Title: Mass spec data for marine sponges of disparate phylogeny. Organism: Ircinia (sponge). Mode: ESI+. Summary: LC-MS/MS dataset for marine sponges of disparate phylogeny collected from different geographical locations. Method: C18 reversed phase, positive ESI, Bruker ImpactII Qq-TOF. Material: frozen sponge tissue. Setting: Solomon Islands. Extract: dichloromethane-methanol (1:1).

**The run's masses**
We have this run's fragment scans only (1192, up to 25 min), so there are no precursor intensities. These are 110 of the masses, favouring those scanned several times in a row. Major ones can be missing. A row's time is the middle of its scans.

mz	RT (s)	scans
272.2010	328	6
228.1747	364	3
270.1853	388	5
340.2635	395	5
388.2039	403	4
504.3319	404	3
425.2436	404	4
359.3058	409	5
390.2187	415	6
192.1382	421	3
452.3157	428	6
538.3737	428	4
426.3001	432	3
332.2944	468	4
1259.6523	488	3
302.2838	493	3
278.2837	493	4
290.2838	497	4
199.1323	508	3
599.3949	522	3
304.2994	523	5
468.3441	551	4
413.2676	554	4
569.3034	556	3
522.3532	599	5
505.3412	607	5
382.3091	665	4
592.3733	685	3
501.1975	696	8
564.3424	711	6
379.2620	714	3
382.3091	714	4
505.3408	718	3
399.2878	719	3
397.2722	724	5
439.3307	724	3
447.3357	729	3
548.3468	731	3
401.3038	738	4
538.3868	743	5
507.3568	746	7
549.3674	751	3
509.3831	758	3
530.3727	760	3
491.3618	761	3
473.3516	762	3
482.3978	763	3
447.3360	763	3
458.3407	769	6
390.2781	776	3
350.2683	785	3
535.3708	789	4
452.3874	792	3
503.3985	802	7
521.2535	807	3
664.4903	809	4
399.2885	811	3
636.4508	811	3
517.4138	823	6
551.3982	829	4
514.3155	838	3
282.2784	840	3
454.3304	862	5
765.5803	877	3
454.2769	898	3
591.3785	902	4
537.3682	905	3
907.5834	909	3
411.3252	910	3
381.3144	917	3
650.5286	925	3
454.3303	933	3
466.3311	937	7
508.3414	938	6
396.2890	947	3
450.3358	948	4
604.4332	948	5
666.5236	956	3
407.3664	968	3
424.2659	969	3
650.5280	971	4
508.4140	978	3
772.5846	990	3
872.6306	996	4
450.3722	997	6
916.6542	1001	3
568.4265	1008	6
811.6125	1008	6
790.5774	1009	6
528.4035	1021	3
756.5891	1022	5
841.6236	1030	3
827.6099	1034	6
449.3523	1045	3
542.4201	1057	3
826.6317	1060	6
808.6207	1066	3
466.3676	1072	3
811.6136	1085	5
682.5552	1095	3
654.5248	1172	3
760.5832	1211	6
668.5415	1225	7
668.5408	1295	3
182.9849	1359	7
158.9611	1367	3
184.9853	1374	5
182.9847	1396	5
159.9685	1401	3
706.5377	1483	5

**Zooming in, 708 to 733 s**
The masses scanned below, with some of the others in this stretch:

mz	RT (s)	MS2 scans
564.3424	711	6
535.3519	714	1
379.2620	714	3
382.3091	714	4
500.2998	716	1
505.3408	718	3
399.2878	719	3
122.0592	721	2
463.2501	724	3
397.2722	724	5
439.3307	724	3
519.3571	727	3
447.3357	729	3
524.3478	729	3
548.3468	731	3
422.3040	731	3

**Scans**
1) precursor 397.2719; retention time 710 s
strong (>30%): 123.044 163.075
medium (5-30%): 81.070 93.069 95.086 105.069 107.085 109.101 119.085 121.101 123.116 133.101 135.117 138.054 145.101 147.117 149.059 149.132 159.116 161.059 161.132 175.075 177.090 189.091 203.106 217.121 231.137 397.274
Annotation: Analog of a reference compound (CC(C)=CCCC(C)=CCCC(C)=CCC=C(C)CCc1cc(O)ccc1O); mass difference +13.9793, +O -H2. Likely C26H36O3, observed as [M+H]+. Reads as CH2 oxidized to a carbonyl. Treat the relationship as a lead only.
Annotated peaks: 81.070 = C6H9+ | 93.069 = C7H9+ | 95.086 = C7H11+ | 105.069 = C8H9+ | 107.085 = C8H11+ | 109.101 = C8H13+ | 119.085 = C9H11+ | 121.101 = C9H13+ | 123.044 = C7H7O2+ | 123.116 = C9H15+ | 133.101 = C10H13+ | 135.117 = C10H15+ | 147.117 = C11H15+ | 149.059 = C9H9O2+ | 149.132 = C11H17+ | 161.059 = C10H9O2+ | 163.075 = C10H11O2+ | 175.075 = C11H11O2+ | 177.090 = C11H13O2+ | 189.091 = C12H13O2+ | 203.106 = C13H15O2+ | 217.121 = C14H17O2+ | 231.137 = C15H19O2+ | 397.274 = C26H37O3+ precursor

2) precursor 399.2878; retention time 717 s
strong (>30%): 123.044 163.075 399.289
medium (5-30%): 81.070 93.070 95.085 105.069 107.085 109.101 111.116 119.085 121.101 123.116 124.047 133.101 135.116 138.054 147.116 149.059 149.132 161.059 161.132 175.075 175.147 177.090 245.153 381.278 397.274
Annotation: C26H39O3+; most likely C26H38O3 as [M+H]+. No structure assigned. Class: Prenol lipids.
Annotated peaks: 81.070 = C6H9+ | 93.070 = C7H9+ | 95.085 = C7H11+ | 105.069 = C8H9+ | 107.085 = C8H11+ | 109.101 = C8H13+ | 111.116 = C8H15+ | 119.085 = C9H11+ | 121.101 = C9H13+ | 123.044 = C7H7O2+ | 123.116 = C9H15+ | 133.101 = C10H13+ | 135.116 = C10H15+ | 147.116 = C11H15+ | 149.059 = C9H9O2+ | 149.132 = C11H17+ | 161.059 = C10H9O2+ | 161.132 = C12H17+ | 163.075 = C10H11O2+ | 175.075 = C11H11O2+ | 175.147 = C13H19+ | 177.090 = C11H13O2+ | 245.153 = C16H21O2+ | 381.278 = C26H37O2+ | 399.289 = C26H39O3+ precursor
Ranked candidates for C26H38O3 [M+H]+: 0.17 CC(C)=CCCC(C)=CCCC(C)=CCC=C(C)CCc1cc(O)cc(O)c1O | 0.83 not listed

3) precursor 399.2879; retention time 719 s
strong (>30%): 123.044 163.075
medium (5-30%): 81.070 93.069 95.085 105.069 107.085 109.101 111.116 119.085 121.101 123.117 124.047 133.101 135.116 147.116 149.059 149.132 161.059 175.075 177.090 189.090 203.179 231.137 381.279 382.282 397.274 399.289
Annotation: C26H39O3+; most likely C26H38O3 as [M+H]+. No structure assigned.
Annotated peaks: 81.070 = C6H9+ | 93.069 = C7H9+ | 95.085 = C7H11+ | 105.069 = C8H9+ | 107.085 = C8H11+ | 109.101 = C8H13+ | 111.116 = C8H15+ | 119.085 = C9H11+ | 121.101 = C9H13+ | 123.044 = C7H7O2+ | 123.117 = C9H15+ | 133.101 = C10H13+ | 135.116 = C10H15+ | 147.116 = C11H15+ | 149.059 = C9H9O2+ | 149.132 = C11H17+ | 161.059 = C10H9O2+ | 163.075 = C10H11O2+ | 175.075 = C11H11O2+ | 177.090 = C11H13O2+ | 189.090 = C12H13O2+ | 203.179 = C15H23+ | 231.137 = C15H19O2+ | 381.279 = C26H37O2+ | 399.289 = C26H39O3+ precursor
Ranked candidates for C26H38O3 [M+H]+: 0.17 CC(C)=CCCC(C)=CCCC(C)=CCC=C(C)CCc1cc(O)cc(O)c1O | 0.83 not listed

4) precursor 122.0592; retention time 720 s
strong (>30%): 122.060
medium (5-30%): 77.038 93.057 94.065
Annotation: C7H8NO+; most likely C7H7NO as [M+H]+. No structure assigned.
Annotated peaks: 77.038 = C6H5+ | 93.057 = C6H7N+• | 94.065 = C6H8N+ | 122.060 = C7H8NO+ precursor

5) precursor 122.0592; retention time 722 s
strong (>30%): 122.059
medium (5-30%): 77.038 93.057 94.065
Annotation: C7H8NO+; most likely C7H7NO as [M+H]+. No structure assigned.
Annotated peaks: 77.038 = C6H5+ | 93.057 = C6H7N+• | 94.065 = C6H8N+ | 122.059 = C7H8NO+ precursor

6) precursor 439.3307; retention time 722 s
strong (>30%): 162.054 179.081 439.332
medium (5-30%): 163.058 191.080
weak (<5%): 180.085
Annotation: Best ion formula, uncertain: C28H43N2O2+. This ion alone may not settle the call.
Annotated peaks: 162.054 = C9H8NO2+ | 179.081 = C9H11N2O2+ | 439.332 = C28H43N2O2+ precursor

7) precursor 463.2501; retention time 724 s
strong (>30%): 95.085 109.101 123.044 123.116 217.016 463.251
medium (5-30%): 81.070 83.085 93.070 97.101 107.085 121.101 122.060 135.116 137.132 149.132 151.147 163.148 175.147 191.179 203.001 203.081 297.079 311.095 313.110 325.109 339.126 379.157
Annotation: Composition C26H39O5S+; not identified further.
Annotated peaks: 81.070 = C6H9+ | 83.085 = C6H11+ | 93.070 = C7H9+ | 95.085 = C7H11+ | 97.101 = C7H13+ | 107.085 = C8H11+ | 109.101 = C8H13+ | 121.101 = C9H13+ | 123.044 = C7H7O2+ | 123.116 = C9H15+ | 135.116 = C10H15+ | 137.132 = C10H17+ | 149.132 = C11H17+ | 151.147 = C11H19+ | 163.148 = C12H19+ | 175.147 = C13H19+ | 191.179 = C14H23+ | 203.001 = C7H7O5S+ | 217.016 = C8H9O5S+ | 297.079 = C14H17O5S+ | 311.095 = C15H19O5S+ | 313.110 = C15H21O5S+ | 325.109 = C16H21O5S+ | 339.126 = C17H23O5S+ | 379.157 = C20H27O5S+ | 463.251 = C26H39O5S+ precursor

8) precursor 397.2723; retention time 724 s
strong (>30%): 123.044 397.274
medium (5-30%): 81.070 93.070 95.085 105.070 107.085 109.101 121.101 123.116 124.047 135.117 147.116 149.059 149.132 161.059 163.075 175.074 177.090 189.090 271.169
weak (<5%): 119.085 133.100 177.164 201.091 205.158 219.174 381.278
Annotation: Composition C26H37O3+; not identified further.
Annotated peaks: 81.070 = C6H9+ | 93.070 = C7H9+ | 95.085 = C7H11+ | 105.070 = C8H9+ | 107.085 = C8H11+ | 109.101 = C8H13+ | 119.085 = C9H11+ | 121.101 = C9H13+ | 123.044 = C7H7O2+ | 123.116 = C9H15+ | 133.100 = C10H13+ | 135.117 = C10H15+ | 147.116 = C11H15+ | 149.059 = C9H9O2+ | 149.132 = C11H17+ | 161.059 = C10H9O2+ | 163.075 = C10H11O2+ | 175.074 = C11H11O2+ | 177.090 = C11H13O2+ | 177.164 = C13H21+ | 189.090 = C12H13O2+ | 201.091 = C13H13O2+ | 205.158 = C14H21O+ | 219.174 = C15H23O+ | 271.169 = C18H23O2+ | 397.274 = C26H37O3+ precursor

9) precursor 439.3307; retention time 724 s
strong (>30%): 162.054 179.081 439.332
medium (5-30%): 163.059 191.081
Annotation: Best ion formula, uncertain: C28H43N2O2+. This ion alone may not settle the call.
Annotated peaks: 162.054 = C9H8NO2+ | 179.081 = C9H11N2O2+ | 191.081 = C10H11N2O2+ | 439.332 = C28H43N2O2+ precursor

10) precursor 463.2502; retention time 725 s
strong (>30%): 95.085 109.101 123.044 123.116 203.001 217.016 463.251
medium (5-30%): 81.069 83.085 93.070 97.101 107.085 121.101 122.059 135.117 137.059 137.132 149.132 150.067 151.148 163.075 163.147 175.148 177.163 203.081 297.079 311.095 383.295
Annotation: Level 3: related to the [M+H]+ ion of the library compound, CC(C)=CCCC(C)=CCCC(C)=CCC=C(C)CCc1cc(O)ccc1O, with +O3S (+79.9568 Da). Formula C26H38O5S, [M+H]+. The scaffold is a hypothesis.
Annotated peaks: 81.069 = C6H9+ | 83.085 = C6H11+ | 93.070 = C7H9+ | 95.085 = C7H11+ | 97.101 = C7H13+ | 107.085 = C8H11+ | 109.101 = C8H13+ | 121.101 = C9H13+ | 123.044 = C7H7O2+ | 123.116 = C9H15+ | 135.117 = C10H15+ | 137.059 = C8H9O2+ | 137.132 = C10H17+ | 149.132 = C11H17+ | 163.075 = C10H11O2+ | 163.147 = C12H19+ | 177.163 = C13H21+ | 203.001 = C7H7O5S+ | 217.016 = C8H9O5S+ | 297.079 = C14H17O5S+ | 311.095 = C15H19O5S+ | 383.295 = C26H39O2+ | 463.251 = C26H39O5S+ precursor

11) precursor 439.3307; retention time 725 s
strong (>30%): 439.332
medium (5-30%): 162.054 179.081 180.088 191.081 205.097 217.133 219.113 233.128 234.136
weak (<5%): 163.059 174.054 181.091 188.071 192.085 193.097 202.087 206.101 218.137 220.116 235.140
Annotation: Best ion formula, uncertain: C28H43N2O2+. This ion alone may not settle the call.
Annotated peaks: 162.054 = C9H8NO2+ | 174.054 = C10H8NO2+ | 179.081 = C9H11N2O2+ | 180.088 = C9H12N2O2+• | 188.071 = C11H10NO2+ | 191.081 = C10H11N2O2+ | 193.097 = C10H13N2O2+ | 202.087 = C12H12NO2+ | 205.097 = C11H13N2O2+ | 217.133 = C13H17N2O+ | 219.113 = C12H15N2O2+ | 233.128 = C13H17N2O2+ | 234.136 = C13H18N2O2+• | 439.332 = C28H43N2O2+ precursor

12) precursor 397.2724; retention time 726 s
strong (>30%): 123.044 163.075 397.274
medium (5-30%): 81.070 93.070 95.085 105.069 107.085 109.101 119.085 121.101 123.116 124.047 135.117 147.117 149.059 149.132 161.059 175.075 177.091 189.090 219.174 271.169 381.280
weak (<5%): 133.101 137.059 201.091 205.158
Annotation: Composition C26H37O3+; not identified further.
Annotated peaks: 81.070 = C6H9+ | 93.070 = C7H9+ | 95.085 = C7H11+ | 105.069 = C8H9+ | 107.085 = C8H11+ | 109.101 = C8H13+ | 119.085 = C9H11+ | 121.101 = C9H13+ | 123.044 = C7H7O2+ | 123.116 = C9H15+ | 133.101 = C10H13+ | 135.117 = C10H15+ | 137.059 = C8H9O2+ | 147.117 = C11H15+ | 149.059 = C9H9O2+ | 149.132 = C11H17+ | 161.059 = C10H9O2+ | 163.075 = C10H11O2+ | 175.075 = C11H11O2+ | 177.091 = C11H13O2+ | 189.090 = C12H13O2+ | 201.091 = C13H13O2+ | 205.158 = C14H21O+ | 219.174 = C15H23O+ | 271.169 = C18H23O2+ | 397.274 = C26H37O3+ precursor

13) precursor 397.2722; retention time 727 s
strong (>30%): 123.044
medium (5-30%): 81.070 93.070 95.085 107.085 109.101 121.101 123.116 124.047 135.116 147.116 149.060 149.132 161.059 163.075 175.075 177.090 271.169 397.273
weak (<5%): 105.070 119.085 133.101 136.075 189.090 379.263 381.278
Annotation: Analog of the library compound (CC(C)=CCCC(C)=CCCC(C)=CCC=C(C)CCc1cc(O)cc(O)c1O); mass difference -2.0157, -H2. Formula C26H36O3, [M+H]+. Most simply two fewer hydrogens (one more ring or double bond), position undetermined. The link is tentative.
Annotated peaks: 81.070 = C6H9+ | 93.070 = C7H9+ | 95.085 = C7H11+ | 105.070 = C8H9+ | 107.085 = C8H11+ | 109.101 = C8H13+ | 119.085 = C9H11+ | 121.101 = C9H13+ | 123.044 = C7H7O2+ | 123.116 = C9H15+ | 133.101 = C10H13+ | 135.116 = C10H15+ | 147.116 = C11H15+ | 149.060 = C9H9O2+ | 149.132 = C11H17+ | 161.059 = C10H9O2+ | 163.075 = C10H11O2+ | 175.075 = C11H11O2+ | 177.090 = C11H13O2+ | 189.090 = C12H13O2+ | 379.263 = C26H35O2+ | 397.273 = C26H37O3+ precursor

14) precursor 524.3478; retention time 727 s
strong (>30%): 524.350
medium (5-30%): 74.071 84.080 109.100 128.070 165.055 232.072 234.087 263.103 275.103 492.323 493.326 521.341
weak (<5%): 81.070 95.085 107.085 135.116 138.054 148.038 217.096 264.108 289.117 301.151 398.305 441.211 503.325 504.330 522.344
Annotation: Losses from the precursor: CH4O to 492.323. Small ions: 138.054 C7H8NO2+, 135.116 C10H15+, 128.070 C6H10NO2+, 109.100 C8H13+, 107.085 C8H11+, 95.085 C7H11+, 84.080 C5H10N+, 81.070 C6H9+, 74.071 C2H8N3+. Possible markers: 84.080 (lysine or pipecolate immonium). Candidate ion formulas, none certain: C31H46N3O4+ 0.16.

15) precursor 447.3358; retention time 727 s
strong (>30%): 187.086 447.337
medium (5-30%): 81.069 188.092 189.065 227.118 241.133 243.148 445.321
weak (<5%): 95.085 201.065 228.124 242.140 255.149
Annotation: C30H43N2O+; most likely C30H42N2O as [M+H]+. No structure assigned.
Annotated peaks: 81.069 = C6H9+ | 95.085 = C7H11+ | 187.086 = C11H11N2O+ | 227.118 = C14H15N2O+ | 241.133 = C15H17N2O+ | 243.148 = C15H19N2O+ | 255.149 = C16H19N2O+ | 447.337 = C30H43N2O+ precursor

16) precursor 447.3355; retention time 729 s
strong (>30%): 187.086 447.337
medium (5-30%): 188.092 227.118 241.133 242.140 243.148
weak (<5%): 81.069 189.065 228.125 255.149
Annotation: C30H43N2O+; most likely C30H42N2O as [M+H]+. No structure assigned. Class: Prenol lipids.
Annotated peaks: 81.069 = C6H9+ | 187.086 = C11H11N2O+ | 227.118 = C14H15N2O+ | 241.133 = C15H17N2O+ | 243.148 = C15H19N2O+ | 255.149 = C16H19N2O+ | 447.337 = C30H43N2O+ precursor

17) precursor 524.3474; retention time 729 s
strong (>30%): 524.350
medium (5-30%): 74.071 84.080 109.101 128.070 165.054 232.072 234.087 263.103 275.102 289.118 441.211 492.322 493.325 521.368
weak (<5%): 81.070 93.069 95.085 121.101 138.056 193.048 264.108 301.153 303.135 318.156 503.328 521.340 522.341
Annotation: Losses from the precursor: CH4O to 492.322. Small ions: 128.070 C6H10NO2+, 121.101 C9H13+, 109.101 C8H13+, 95.085 C7H11+, 93.069 C7H9+, 84.080 C5H10N+, 81.070 C6H9+, 74.071 C2H8N3+. Possible markers: 84.080 (lysine or pipecolate immonium). Candidate ion formulas, none certain: C31H46N3O4+ 0.19.

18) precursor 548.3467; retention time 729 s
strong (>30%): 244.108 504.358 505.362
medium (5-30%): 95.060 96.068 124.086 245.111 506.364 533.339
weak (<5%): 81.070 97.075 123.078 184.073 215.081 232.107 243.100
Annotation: Losses from the precursor: CO2 to 504.358. Small ions: 124.086 C6H10N3+, 95.060 C5H7N2+.

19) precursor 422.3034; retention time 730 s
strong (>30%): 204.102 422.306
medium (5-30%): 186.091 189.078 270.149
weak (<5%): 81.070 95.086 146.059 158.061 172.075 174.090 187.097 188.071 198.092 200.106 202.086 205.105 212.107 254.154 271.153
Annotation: Composition C28H40NO2+; not identified further.
Annotated peaks: 81.070 = C6H9+ | 95.086 = C7H11+ | 146.059 = C9H8NO+ | 158.061 = C10H8NO+ | 172.075 = C11H10NO+ | 174.090 = C11H12NO+ | 186.091 = C12H12NO+ | 188.071 = C11H10NO2+ | 189.078 = C11H11NO2+• | 198.092 = C13H12NO+ | 200.106 = C13H14NO+ | 202.086 = C12H12NO2+ | 204.102 = C12H14NO2+ | 212.107 = C14H14NO+ | 254.154 = C17H20NO+ | 270.149 = C17H20NO2+ | 422.306 = C28H40NO2+ precursor

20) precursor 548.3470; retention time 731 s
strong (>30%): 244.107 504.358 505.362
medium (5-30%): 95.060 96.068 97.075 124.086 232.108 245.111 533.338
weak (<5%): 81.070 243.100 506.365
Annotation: Losses from the precursor: CO2 to 504.358. Small ions: 124.086 C6H10N3+, 97.075 C5H9N2+, 95.060 C5H7N2+.

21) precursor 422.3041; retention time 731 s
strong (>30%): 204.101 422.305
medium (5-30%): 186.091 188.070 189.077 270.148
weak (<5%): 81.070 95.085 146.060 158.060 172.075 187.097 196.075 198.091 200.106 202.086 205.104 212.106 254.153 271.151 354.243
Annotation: Composition C28H40NO2+; not identified further.
Annotated peaks: 81.070 = C6H9+ | 95.085 = C7H11+ | 146.060 = C9H8NO+ | 158.060 = C10H8NO+ | 172.075 = C11H10NO+ | 186.091 = C12H12NO+ | 188.070 = C11H10NO2+ | 189.077 = C11H11NO2+• | 196.075 = C13H10NO+ | 198.091 = C13H12NO+ | 200.106 = C13H14NO+ | 202.086 = C12H12NO2+ | 204.101 = C12H14NO2+ | 212.106 = C14H14NO+ | 254.153 = C17H20NO+ | 270.148 = C17H20NO2+ | 354.243 = C23H32NO2+ | 422.305 = C28H40NO2+ precursor

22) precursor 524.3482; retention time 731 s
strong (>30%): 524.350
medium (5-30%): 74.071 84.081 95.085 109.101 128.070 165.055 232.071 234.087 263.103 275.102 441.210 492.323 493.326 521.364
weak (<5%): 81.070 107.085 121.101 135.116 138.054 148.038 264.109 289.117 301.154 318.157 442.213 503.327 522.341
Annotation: Losses from the precursor: CH4O to 492.323. Small ions: 135.116 C10H15+, 121.101 C9H13+, 109.101 C8H13+, 107.085 C8H11+, 95.085 C7H11+, 84.081 C5H10N+, 81.070 C6H9+, 74.071 C2H8N3+. Possible markers: 84.081 (lysine or pipecolate immonium).

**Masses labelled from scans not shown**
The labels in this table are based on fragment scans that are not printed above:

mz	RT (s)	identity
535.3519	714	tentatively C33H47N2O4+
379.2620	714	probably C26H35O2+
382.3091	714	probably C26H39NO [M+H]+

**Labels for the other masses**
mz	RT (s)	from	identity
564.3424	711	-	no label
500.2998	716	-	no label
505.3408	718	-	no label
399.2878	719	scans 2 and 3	probably C26H38O3 [M+H]+
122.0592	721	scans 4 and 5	probably C7H7NO [M+H]+
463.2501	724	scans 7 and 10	probably C26H38O5S [M+H]+
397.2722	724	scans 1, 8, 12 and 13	probably C26H36O3 [M+H]+
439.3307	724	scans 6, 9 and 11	tentatively C28H43N2O2+
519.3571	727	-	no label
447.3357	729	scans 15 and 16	probably C30H42N2O [M+H]+
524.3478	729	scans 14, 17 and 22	no label
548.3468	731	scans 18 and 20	no label
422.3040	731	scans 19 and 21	C28H40NO2+